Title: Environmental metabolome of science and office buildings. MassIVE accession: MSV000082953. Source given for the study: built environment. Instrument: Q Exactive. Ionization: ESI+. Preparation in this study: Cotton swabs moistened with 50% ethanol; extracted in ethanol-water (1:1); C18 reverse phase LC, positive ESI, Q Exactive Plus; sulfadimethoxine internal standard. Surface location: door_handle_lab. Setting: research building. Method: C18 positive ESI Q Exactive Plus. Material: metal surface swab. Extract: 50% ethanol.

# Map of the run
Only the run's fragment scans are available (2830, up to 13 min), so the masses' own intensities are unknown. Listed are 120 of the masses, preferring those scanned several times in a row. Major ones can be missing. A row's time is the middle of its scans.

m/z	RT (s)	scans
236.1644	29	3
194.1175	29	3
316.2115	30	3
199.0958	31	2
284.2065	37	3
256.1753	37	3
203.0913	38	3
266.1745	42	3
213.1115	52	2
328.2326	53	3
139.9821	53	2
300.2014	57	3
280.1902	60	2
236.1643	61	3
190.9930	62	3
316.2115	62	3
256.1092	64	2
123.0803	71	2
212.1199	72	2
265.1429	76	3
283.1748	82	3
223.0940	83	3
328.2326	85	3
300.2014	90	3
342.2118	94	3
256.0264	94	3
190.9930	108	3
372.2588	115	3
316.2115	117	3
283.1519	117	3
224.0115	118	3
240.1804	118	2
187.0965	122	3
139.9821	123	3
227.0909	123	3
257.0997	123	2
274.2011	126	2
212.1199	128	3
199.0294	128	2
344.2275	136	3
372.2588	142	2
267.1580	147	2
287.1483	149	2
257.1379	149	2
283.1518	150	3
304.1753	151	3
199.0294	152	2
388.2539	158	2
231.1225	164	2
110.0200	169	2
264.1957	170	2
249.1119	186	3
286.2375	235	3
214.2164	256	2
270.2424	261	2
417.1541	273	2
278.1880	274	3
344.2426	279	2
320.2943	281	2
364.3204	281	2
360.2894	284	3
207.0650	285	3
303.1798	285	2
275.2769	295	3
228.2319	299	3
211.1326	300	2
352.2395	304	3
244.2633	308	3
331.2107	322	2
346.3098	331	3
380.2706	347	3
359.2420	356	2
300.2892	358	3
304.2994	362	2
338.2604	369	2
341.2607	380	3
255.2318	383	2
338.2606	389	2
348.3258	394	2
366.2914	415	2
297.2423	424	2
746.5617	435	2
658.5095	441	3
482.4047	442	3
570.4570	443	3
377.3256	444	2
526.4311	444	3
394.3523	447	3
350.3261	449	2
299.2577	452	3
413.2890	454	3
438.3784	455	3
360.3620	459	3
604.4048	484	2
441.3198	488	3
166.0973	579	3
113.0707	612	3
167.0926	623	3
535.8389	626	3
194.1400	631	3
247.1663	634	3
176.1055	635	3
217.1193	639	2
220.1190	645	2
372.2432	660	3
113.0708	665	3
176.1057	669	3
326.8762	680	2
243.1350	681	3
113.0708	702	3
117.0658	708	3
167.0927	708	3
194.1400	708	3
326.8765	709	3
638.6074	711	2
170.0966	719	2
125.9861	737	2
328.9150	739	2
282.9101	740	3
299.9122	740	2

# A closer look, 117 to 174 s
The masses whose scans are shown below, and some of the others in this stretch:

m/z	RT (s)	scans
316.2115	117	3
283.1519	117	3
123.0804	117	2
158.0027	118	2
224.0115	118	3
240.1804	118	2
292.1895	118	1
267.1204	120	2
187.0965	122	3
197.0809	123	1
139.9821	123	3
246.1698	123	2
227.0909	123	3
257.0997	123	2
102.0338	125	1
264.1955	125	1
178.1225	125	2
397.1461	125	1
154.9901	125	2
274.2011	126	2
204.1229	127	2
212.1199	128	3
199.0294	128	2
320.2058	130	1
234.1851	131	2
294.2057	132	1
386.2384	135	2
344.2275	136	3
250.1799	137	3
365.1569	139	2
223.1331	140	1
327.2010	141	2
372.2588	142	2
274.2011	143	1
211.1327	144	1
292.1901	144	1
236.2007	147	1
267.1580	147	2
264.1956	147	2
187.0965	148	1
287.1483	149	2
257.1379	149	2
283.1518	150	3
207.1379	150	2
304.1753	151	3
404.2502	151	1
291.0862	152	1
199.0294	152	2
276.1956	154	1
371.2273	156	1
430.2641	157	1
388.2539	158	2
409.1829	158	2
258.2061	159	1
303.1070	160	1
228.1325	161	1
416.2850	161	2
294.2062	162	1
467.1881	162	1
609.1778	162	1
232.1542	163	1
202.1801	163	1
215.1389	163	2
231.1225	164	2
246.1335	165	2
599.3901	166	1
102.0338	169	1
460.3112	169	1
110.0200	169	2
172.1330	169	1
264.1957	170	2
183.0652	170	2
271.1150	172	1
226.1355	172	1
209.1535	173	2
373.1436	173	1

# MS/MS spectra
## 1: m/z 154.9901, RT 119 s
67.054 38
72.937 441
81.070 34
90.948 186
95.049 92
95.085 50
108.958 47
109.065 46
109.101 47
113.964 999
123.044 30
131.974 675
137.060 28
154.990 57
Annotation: Reads as inorganic or metal-containing ion.

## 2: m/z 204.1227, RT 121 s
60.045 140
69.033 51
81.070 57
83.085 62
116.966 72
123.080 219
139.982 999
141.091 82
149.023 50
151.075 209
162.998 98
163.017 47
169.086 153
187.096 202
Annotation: C9H18NO4+; most likely C9H14O4 as [M+NH4]+. No structure assigned.

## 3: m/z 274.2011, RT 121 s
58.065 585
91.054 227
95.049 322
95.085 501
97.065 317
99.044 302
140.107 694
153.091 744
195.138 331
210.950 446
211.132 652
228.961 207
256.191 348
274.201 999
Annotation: The ion is C14H28NO4+. This scan alone may not settle the call.
Peaks:
- 274.201 C14H28NO4+ precursor
- 256.191 C14H26NO3+
- 211.132 C12H19O3+
- 195.138 C12H19O2+
- 99.044 C5H7O2+
- 97.065 C6H9O+
- 95.085 C7H11+
- 95.049 C6H7O+
- 91.054 C7H7+

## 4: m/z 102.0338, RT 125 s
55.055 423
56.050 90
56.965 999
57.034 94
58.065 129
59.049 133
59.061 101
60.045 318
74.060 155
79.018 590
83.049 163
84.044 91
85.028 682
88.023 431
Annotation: Unassigned.

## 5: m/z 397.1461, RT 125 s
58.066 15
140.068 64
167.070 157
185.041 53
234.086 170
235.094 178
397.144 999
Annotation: [M+Na]+ of C17H26O9; a weak lead is Dihydrosyringin, COc1cc(CCCO)cc(OC)c1OC1OC(CO)C(O)C(O)C1O or something close to it.
Ranked candidates for C17H26O9 [M+Na]+:
- 0.41 Dihydrosyringin, COc1cc(CCCO)cc(OC)c1OC1OC(CO)C(O)C(O)C1O
- 0.59 none of these
Peaks:
- 397.144 C17H26NaO9+ precursor
- 235.094 C11H16NaO4+
- 234.086 C11H15NaO4+•
- 185.041 C6H10NaO5+
- 167.070 C9H11O3+

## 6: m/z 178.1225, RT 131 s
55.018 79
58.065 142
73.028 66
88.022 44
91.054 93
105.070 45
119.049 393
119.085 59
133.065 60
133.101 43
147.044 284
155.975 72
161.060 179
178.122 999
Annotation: The ion is C11H16NO+.
Ranked candidates for C11H16NO [M]+:
- 0.33 trimethyl(phenacyl)azanium, C[N+](C)(C)CC(=O)c1ccccc1
- 0.67 none of these
Peaks:
- 178.122 C11H16NO+ precursor
- 133.101 C10H13+
- 133.065 C9H9O+
- 119.085 C9H11+
- 119.049 C8H7O+
- 105.070 C8H9+
- 91.054 C7H7+
- 58.065 C3H8N+
- 55.018 C3H3O+

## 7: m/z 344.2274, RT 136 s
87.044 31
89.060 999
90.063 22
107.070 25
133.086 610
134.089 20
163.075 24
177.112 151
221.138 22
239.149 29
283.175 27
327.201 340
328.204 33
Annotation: Best structure, with high confidence: heptaethylene glycol, OCCOCCOCCOCCOCCOCCOCCO (C14H30O8, [M+NH4]+). Class: Organooxygen compounds.
Ranked candidates for C14H30O8 [M+NH4]+:
- 0.96 heptaethylene glycol, OCCOCCOCCOCCOCCOCCOCCO
- 0.04 none of these
Peaks:
- 327.201 C14H31O8+
- 177.112 C8H17O4+ from *CCOCCOCCOCCO
- 133.086 C6H13O3+ from *CCOCCOCCO
- 89.060 C4H9O2+ from *CCOCCO

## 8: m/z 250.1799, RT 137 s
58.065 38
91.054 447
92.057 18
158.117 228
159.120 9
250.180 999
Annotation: C15H24NO2+; most likely C15H24NO2 as [M]+. No structure assigned. Class: Benzene and substituted derivatives.
Ranked candidates for C15H24NO2 [M]+:
- 0.23 C[N+](C)(CCCCCC(=O)O)Cc1ccccc1 (in silico)
- 0.77 none of these
Peaks:
- 250.180 C15H24NO2+ precursor
- 158.117 C8H16NO2+
- 91.054 C7H7+
- 58.065 C3H8N+

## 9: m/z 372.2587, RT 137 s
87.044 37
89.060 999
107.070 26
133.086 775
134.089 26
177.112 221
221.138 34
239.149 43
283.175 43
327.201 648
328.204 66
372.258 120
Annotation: C16H38NO8+; most likely C16H34O8 as [M+NH4]+. No structure assigned. Class: Organooxygen compounds.
Ranked candidates for C16H34O8 [M+NH4]+:
- 0.20 CCOCCOCCOCCOCCOCCOCCOCCO
- 0.80 none of these
Peaks:
- 372.258 C16H38NO8+ precursor
- 327.201 C14H31O8+
- 283.175 C12H27O7+
- 239.149 C10H23O6+
- 177.112 C8H17O4+
- 133.086 C6H13O3+
- 89.060 C4H9O2+

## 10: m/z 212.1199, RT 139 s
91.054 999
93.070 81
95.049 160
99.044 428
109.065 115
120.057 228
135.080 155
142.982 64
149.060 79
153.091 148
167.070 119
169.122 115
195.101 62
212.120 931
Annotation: Ion formula probably C12H19ClN+. Class: Benzene and substituted derivatives.
Ranked candidates for C12H19ClN [M]+:
- 0.18 C[N+](C)(CCCCl)Cc1ccccc1 (in silico)
- 0.05 benzyl-(2-chloroethyl)-ethyl-methylazanium, CC[N+](C)(CCCl)Cc1ccccc1
- 0.77 none of these
Peaks:
- 212.120 C12H19ClN+ precursor
- 120.057 C5H11ClN+
- 93.070 C7H9+
- 91.054 C7H7+

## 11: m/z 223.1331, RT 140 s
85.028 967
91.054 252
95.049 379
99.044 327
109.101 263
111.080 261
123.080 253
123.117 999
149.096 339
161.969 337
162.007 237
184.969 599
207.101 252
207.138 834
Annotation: The ion is C13H19O3+.
Peaks:
- 207.101 C12H15O3+
- 149.096 C10H13O+
- 123.117 C9H15+
- 123.080 C8H11O+
- 111.080 C7H11O+
- 109.101 C8H13+
- 99.044 C5H7O2+
- 95.049 C6H7O+
- 91.054 C7H7+
- 85.028 C4H5O2+

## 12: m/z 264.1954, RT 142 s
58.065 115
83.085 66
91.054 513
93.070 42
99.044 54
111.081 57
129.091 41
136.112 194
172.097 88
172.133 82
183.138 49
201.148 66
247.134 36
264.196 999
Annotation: The ion is C16H26NO2+.
Peaks:
- 264.196 C16H26NO2+ precursor
- 183.138 C11H19O2+
- 172.133 C9H18NO2+
- 136.112 C9H14N+
- 129.091 C7H13O2+
- 111.081 C7H11O+
- 99.044 C5H7O2+
- 93.070 C7H9+
- 91.054 C7H7+
- 83.085 C6H11+
- 58.065 C3H8N+

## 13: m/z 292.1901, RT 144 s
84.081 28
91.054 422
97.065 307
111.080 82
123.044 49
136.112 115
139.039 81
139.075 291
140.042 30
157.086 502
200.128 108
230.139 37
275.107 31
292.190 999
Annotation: Ion formula probably C17H26NO3+.
Peaks:
- 292.190 C17H26NO3+ precursor
- 200.128 C10H18NO3+
- 157.086 C8H13O3+
- 139.075 C8H11O2+
- 139.039 C7H7O3+
- 136.112 C9H14N+
- 123.044 C7H7O2+
- 111.080 C7H11O+
- 97.065 C6H9O+
- 91.054 C7H7+
- 84.081 C5H10N+

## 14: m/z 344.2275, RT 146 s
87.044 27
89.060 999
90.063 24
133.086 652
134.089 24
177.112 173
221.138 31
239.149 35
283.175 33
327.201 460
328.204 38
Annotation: Best structure, with high confidence: heptaethylene glycol, OCCOCCOCCOCCOCCOCCOCCO (C14H30O8, [M+NH4]+).
Ranked candidates for C14H30O8 [M+NH4]+:
- 0.96 heptaethylene glycol, OCCOCCOCCOCCOCCOCCOCCO
- 0.04 none of these
Peaks:
- 327.201 C14H31O8+
- 177.112 C8H17O4+ from *CCOCCOCCOCCO
- 133.086 C6H13O3+ from *CCOCCOCCO
- 89.060 C4H9O2+ from *CCOCCO

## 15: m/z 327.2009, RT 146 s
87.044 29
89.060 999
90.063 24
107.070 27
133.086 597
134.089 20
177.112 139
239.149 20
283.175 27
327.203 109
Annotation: Comes out with scan 7, and the two masses fit one molecule, C14H30O8, as [M+NH4]+ there and [M+H]+ here. That would make the ion C14H31O8+.
Peaks:
- 327.203 C14H31O8+ precursor
- 177.112 C8H17O4+
- 133.086 C6H13O3+
- 89.060 C4H9O2+

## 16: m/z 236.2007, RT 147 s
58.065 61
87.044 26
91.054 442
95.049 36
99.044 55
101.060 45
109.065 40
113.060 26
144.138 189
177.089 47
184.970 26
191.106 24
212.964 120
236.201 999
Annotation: C15H26NO+; most likely C15H25NO as [M+H]+. No structure assigned. Class: Benzene and substituted derivatives.
Peaks:
- 236.201 C15H26NO+ precursor
- 144.138 C8H18NO+
- 109.065 C7H9O+
- 95.049 C6H7O+
- 91.054 C7H7+
- 58.065 C3H8N+

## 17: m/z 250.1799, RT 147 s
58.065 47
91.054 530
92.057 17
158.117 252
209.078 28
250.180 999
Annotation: C15H24NO2+; most likely C15H24NO2 as [M]+. No structure assigned. Class: Benzene and substituted derivatives.
Ranked candidates for C15H24NO2 [M]+:
- 0.23 C[N+](C)(CCCCCC(=O)O)Cc1ccccc1 (in silico)
- 0.77 none of these
Peaks:
- 250.180 C15H24NO2+ precursor
- 158.117 C8H16NO2+
- 91.054 C7H7+
- 58.065 C3H8N+

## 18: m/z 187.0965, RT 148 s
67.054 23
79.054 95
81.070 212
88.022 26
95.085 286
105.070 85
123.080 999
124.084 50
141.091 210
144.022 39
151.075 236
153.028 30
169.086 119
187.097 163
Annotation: The ion is C9H15O4+.
Peaks:
- 187.097 C9H15O4+ precursor
- 169.086 C9H13O3+
- 151.075 C9H11O2+
- 141.091 C8H13O2+
- 123.080 C8H11O+
- 105.070 C8H9+
- 95.085 C7H11+
- 81.070 C6H9+
- 79.054 C6H7+

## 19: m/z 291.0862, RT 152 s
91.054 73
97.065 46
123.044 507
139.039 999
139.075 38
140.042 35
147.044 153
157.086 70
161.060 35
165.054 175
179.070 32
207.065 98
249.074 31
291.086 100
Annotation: C15H14O6, seen as [M+H]+. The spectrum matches epicatechin, Oc1cc(O)c2c(c1)OC(c1ccc(O)c(O)c1)C(O)C2 (MSI level 2). Alternative with the same formula: 3`,4,4`,5,7-Pentahydroxyflavan (Oc1cc(O)c2c(c1)OC(c1ccc(O)c(O)c1)CC2O). (Phenylpropanoids and polyketides > Flavonoids).
Peaks:
- 291.086 C15H15O6+ precursor
- 207.065 C11H11O4+
- 179.070 C10H11O3+
- 165.054 C9H9O3+
- 161.060 C10H9O2+
- 147.044 C9H7O2+
- 139.039 C7H7O3+
- 123.044 C7H7O2+

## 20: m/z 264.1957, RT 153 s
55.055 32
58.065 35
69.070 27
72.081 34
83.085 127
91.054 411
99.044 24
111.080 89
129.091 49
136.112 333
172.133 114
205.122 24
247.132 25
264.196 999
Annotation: The ion is C16H26NO2+.
Peaks:
- 264.196 C16H26NO2+ precursor
- 205.122 C13H17O2+
- 172.133 C9H18NO2+
- 136.112 C9H14N+
- 129.091 C7H13O2+
- 111.080 C7H11O+
- 99.044 C5H7O2+
- 91.054 C7H7+
- 83.085 C6H11+
- 72.081 C4H10N+
- 69.070 C5H9+
- 58.065 C3H8N+
- 55.055 C4H7+

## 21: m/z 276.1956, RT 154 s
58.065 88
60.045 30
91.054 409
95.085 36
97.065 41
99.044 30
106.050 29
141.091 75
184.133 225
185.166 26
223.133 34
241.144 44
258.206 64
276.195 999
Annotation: Ion formula probably C17H26NO2+. This scan alone may not settle the call.
Peaks:
- 276.195 C17H26NO2+ precursor
- 184.133 C10H18NO2+
- 141.091 C8H13O2+
- 99.044 C5H7O2+
- 97.065 C6H9O+
- 95.085 C7H11+
- 91.054 C7H7+
- 60.045 C2H6NO+
- 58.065 C3H8N+

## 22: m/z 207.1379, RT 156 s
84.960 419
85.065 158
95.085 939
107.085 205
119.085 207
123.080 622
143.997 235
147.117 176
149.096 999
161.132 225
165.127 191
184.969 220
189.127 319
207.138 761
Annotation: The ion is C13H19O2+.
Peaks:
- 207.138 C13H19O2+ precursor
- 189.127 C13H17O+
- 165.127 C11H17O+
- 161.132 C12H17+
- 149.096 C10H13O+
- 147.117 C11H15+
- 123.080 C8H11O+
- 119.085 C9H11+
- 107.085 C8H11+
- 95.085 C7H11+
- 85.065 C5H9O+

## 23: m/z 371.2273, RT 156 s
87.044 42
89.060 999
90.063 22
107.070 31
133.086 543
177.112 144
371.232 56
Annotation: Best structure, with high confidence: Octaethylene glycol, OCCOCCOCCOCCOCCOCCOCCOCCO (C16H34O9, [M+H]+).
Ranked candidates for C16H34O9 [M+H]+:
- 0.92 Octaethylene glycol, OCCOCCOCCOCCOCCOCCOCCOCCO
- 0.08 none of these
Peaks:
- 177.112 C8H17O4+ from *CCOCCOCCOCCO
- 133.086 C6H13O3+ from *CCOCCOCCO
- 89.060 C4H9O2+ from *CCOCCO
- 87.044 C4H7O2+

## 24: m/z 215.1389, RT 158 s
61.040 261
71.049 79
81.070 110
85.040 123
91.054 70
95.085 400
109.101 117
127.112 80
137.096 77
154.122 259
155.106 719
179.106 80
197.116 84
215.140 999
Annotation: C10H19N2O3+; most likely C10H18N2O3 as [M+H]+. No structure assigned.
Ranked candidates for C10H18N2O3 [M+H]+:
- 0.33 Dethiobiotin, CC1NC(=O)NC1CCCCCC(=O)O
- 0.67 none of these
Peaks:
- 215.140 C10H19N2O3+ precursor
- 155.106 C9H15O2+
- 154.122 C9H16NO+
- 137.096 C9H13O+
- 127.112 C8H15O+
- 109.101 C8H13+
- 95.085 C7H11+
- 91.054 C7H7+
- 85.040 C3H5N2O+
- 81.070 C6H9+
- 71.049 C4H7O+

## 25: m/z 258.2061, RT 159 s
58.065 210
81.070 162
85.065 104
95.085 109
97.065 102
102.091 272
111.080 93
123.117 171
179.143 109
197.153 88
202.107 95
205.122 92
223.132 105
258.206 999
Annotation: The ion is C14H28NO3+.
Peaks:
- 258.206 C14H28NO3+ precursor
- 197.153 C12H21O2+
- 179.143 C12H19O+
- 123.117 C9H15+
- 111.080 C7H11O+
- 102.091 C5H12NO+
- 97.065 C6H9O+
- 95.085 C7H11+
- 85.065 C5H9O+
- 81.070 C6H9+
- 58.065 C3H8N+

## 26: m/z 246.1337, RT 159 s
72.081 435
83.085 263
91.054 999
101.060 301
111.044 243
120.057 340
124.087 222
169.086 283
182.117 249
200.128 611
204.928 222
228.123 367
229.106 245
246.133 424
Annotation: C11H20NO5+; most likely C11H19NO5 as [M+H]+. No structure assigned.
Peaks:
- 246.133 C11H20NO5+ precursor
- 228.123 C11H18NO4+
- 200.128 C10H18NO3+
- 182.117 C10H16NO2+
- 169.086 C9H13O3+
- 120.057 C8H8O+•
- 111.044 C6H7O2+
- 101.060 C5H9O2+
- 91.054 C7H7+
- 83.085 C6H11+
- 72.081 C4H10N+

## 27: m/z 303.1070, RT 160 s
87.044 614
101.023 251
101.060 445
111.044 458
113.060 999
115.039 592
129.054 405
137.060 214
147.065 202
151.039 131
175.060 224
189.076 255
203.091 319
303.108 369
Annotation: The ion is C13H19O8+.
Peaks:
- 303.108 C13H19O8+ precursor
- 203.091 C9H15O5+
- 189.076 C8H13O5+
- 175.060 C7H11O5+
- 151.039 C8H7O3+
- 147.065 C6H11O4+
- 137.060 C8H9O2+
- 129.054 C6H9O3+
- 115.039 C5H7O3+
- 113.060 C6H9O2+
- 111.044 C6H7O2+
- 101.060 C5H9O2+
- 101.023 C4H5O3+
- 87.044 C4H7O2+

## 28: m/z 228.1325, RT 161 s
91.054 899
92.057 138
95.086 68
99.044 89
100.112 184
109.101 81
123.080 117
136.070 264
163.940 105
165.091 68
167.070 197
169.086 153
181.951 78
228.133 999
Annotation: Low-mass fragments fit 169.086 C9H13O3+, 167.070 C9H11O3+, 123.080 C8H11O+, 100.112 C6H14N+, 99.044 C5H7O2+, 95.086 C7H11+, 91.054 C7H7+. Possible markers: 91.054 (benzyl or tropylium).

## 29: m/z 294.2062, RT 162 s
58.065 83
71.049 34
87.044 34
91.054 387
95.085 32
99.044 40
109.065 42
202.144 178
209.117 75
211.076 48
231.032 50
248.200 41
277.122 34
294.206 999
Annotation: The ion is C17H28NO3+.
Peaks:
- 294.206 C17H28NO3+ precursor
- 209.117 C12H17O3+
- 202.144 C10H20NO3+
- 109.065 C7H9O+
- 99.044 C5H7O2+
- 95.085 C7H11+
- 91.054 C7H7+
- 87.044 C4H7O2+
- 71.049 C4H7O+
- 58.065 C3H8N+

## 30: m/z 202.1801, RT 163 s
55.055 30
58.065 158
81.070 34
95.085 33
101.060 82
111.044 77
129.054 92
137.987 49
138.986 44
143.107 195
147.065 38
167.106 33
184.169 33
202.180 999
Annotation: The ion is C11H24NO2+.
Ranked candidates for C11H24NO2 [M]+:
- 0.19 Hexanoylcholine, CCCCCC(=O)OCC[N+](C)(C)C
- 0.81 none of these
Peaks:
- 202.180 C11H24NO2+ precursor
- 184.169 C11H22NO+
- 143.107 C8H15O2+
- 101.060 C5H9O2+
- 95.085 C7H11+
- 81.070 C6H9+
- 58.065 C3H8N+
- 55.055 C4H7+

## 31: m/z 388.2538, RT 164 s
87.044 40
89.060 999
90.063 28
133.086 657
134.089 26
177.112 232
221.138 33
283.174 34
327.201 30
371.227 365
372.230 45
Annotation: Elutes with scan 23, and the two masses fit one molecule, C16H34O9, as [M+H]+ there and [M+NH4]+ here. Best structure, with high confidence: Octaethylene glycol, OCCOCCOCCOCCOCCOCCOCCOCCO (C16H34O9, [M+NH4]+). Class: Organooxygen compounds.
Ranked candidates for C16H34O9 [M+NH4]+:
- 0.91 Octaethylene glycol, OCCOCCOCCOCCOCCOCCOCCOCCO
- 0.09 none of these
Peaks:
- 371.227 C16H35O9+
- 177.112 C8H17O4+ from *CCOCCOCCOCCO
- 133.086 C6H13O3+ from *CCOCCOCCO
- 89.060 C4H9O2+ from *CCOCCO
- 87.044 C4H7O2+

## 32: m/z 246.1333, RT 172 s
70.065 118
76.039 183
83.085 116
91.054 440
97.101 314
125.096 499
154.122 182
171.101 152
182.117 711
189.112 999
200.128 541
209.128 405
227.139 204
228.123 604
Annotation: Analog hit: Suberyl glycine | O=C(O)CCCCCCC(O)=NCC(=O)O | [M+H]+ | delta +14.0157 | +CH2. Ion C11H20NO5+, neutral C11H19NO5. The formula is firmer than the structure.
Peaks:
- 228.123 C11H18NO4+
- 200.128 C10H18NO3+
- 189.112 C9H17O4+
- 182.117 C10H16NO2+
- 171.101 C9H15O3+
- 154.122 C9H16NO+
- 125.096 C8H13O+
- 97.101 C7H13+
- 83.085 C6H11+
- 76.039 C2H6NO2+

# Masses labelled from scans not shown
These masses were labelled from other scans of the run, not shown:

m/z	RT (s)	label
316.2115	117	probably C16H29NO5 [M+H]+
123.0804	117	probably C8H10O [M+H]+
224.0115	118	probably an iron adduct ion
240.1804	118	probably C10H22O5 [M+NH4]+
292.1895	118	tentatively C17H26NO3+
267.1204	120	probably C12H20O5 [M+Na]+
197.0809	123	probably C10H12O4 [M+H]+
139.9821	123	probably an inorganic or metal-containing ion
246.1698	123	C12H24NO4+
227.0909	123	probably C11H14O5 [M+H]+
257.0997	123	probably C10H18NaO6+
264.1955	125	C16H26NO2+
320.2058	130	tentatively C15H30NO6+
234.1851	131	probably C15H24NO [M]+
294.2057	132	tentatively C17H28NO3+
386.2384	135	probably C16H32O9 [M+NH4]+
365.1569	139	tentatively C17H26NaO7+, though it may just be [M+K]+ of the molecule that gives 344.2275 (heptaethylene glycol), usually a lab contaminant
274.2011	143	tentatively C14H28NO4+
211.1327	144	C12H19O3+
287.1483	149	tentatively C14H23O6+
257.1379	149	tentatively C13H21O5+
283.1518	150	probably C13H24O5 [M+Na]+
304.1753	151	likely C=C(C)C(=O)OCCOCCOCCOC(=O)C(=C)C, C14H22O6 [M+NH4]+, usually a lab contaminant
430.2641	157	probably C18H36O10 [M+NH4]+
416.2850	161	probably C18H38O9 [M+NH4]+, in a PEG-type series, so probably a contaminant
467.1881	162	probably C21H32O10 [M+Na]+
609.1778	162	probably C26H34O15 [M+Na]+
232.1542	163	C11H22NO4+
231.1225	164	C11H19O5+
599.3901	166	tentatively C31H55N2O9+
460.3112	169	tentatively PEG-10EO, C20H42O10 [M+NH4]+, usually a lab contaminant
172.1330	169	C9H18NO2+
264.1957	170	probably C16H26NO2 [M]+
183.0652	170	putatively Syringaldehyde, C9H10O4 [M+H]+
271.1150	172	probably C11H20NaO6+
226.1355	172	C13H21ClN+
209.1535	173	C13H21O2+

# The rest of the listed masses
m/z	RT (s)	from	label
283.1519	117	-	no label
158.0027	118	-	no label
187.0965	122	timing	probably [M+H]+ of the molecule that gives 204.1229 (C9H14O4)
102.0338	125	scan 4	no label
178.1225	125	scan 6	C11H16NO+
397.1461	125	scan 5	tentatively Dihydrosyringin or an isomer, C17H26O9 [M+Na]+
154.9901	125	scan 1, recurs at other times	probably an inorganic or metal-containing ion (perhaps background, or a peak's tail)
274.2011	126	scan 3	probably C14H28NO4+
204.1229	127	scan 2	probably C9H14O4 [M+NH4]+
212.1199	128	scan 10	tentatively C12H19ClN+
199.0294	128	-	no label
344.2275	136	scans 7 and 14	heptaethylene glycol, C14H30O8 [M+NH4]+, usually a lab contaminant
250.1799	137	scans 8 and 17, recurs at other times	probably C15H24NO2 [M]+ (perhaps background, or a peak's tail)
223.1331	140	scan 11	C13H19O3+
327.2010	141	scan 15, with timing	probably [M+H]+ of the molecule that gives 344.2275 (heptaethylene glycol), usually a lab contaminant
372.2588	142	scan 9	probably C16H34O8 [M+NH4]+, in a PEG-type series, so probably a contaminant
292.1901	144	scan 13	tentatively C17H26NO3+
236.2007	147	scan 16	probably C15H25NO [M+H]+
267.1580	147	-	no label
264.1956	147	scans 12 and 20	C16H26NO2+
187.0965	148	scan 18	C9H15O4+
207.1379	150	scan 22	C13H19O2+
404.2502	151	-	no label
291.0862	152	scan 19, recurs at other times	putatively epicatechin or an isomer, C15H14O6 [M+H]+ (perhaps background, or a peak's tail)
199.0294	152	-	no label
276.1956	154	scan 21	tentatively C17H26NO2+
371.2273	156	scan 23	Octaethylene glycol, C16H34O9 [M+H]+, usually a lab contaminant
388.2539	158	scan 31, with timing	probably [M+NH4]+ of the molecule that gives 371.2273 (Octaethylene glycol), usually a lab contaminant
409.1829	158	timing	probably [M+K]+ of the molecule that gives 371.2273 (Octaethylene glycol), usually a lab contaminant
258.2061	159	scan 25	C14H28NO3+
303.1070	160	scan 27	C13H19O8+
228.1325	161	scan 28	no label
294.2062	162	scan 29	C17H28NO3+
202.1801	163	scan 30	C11H24NO2+
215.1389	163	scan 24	probably C10H18N2O3 [M+H]+
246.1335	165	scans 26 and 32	probably C11H19NO5 [M+H]+
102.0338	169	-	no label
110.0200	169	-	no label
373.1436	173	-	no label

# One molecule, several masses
- At 127 s, 2 masses probably come from one molecule, C9H14O4: 204.1229 [M+NH4]+ and 187.0965 [M+H]+.
- At 136 s, 2 masses probably come from one molecule, heptaethylene glycol (C14H30O8), usually a lab contaminant: 344.2275 [M+NH4]+ and 327.2010 [M+H]+.
- At 156 s, 3 masses probably come from one molecule, Octaethylene glycol (C16H34O9), usually a lab contaminant: 371.2273 [M+H]+, 388.2539 [M+NH4]+ and 409.1829 [M+K]+.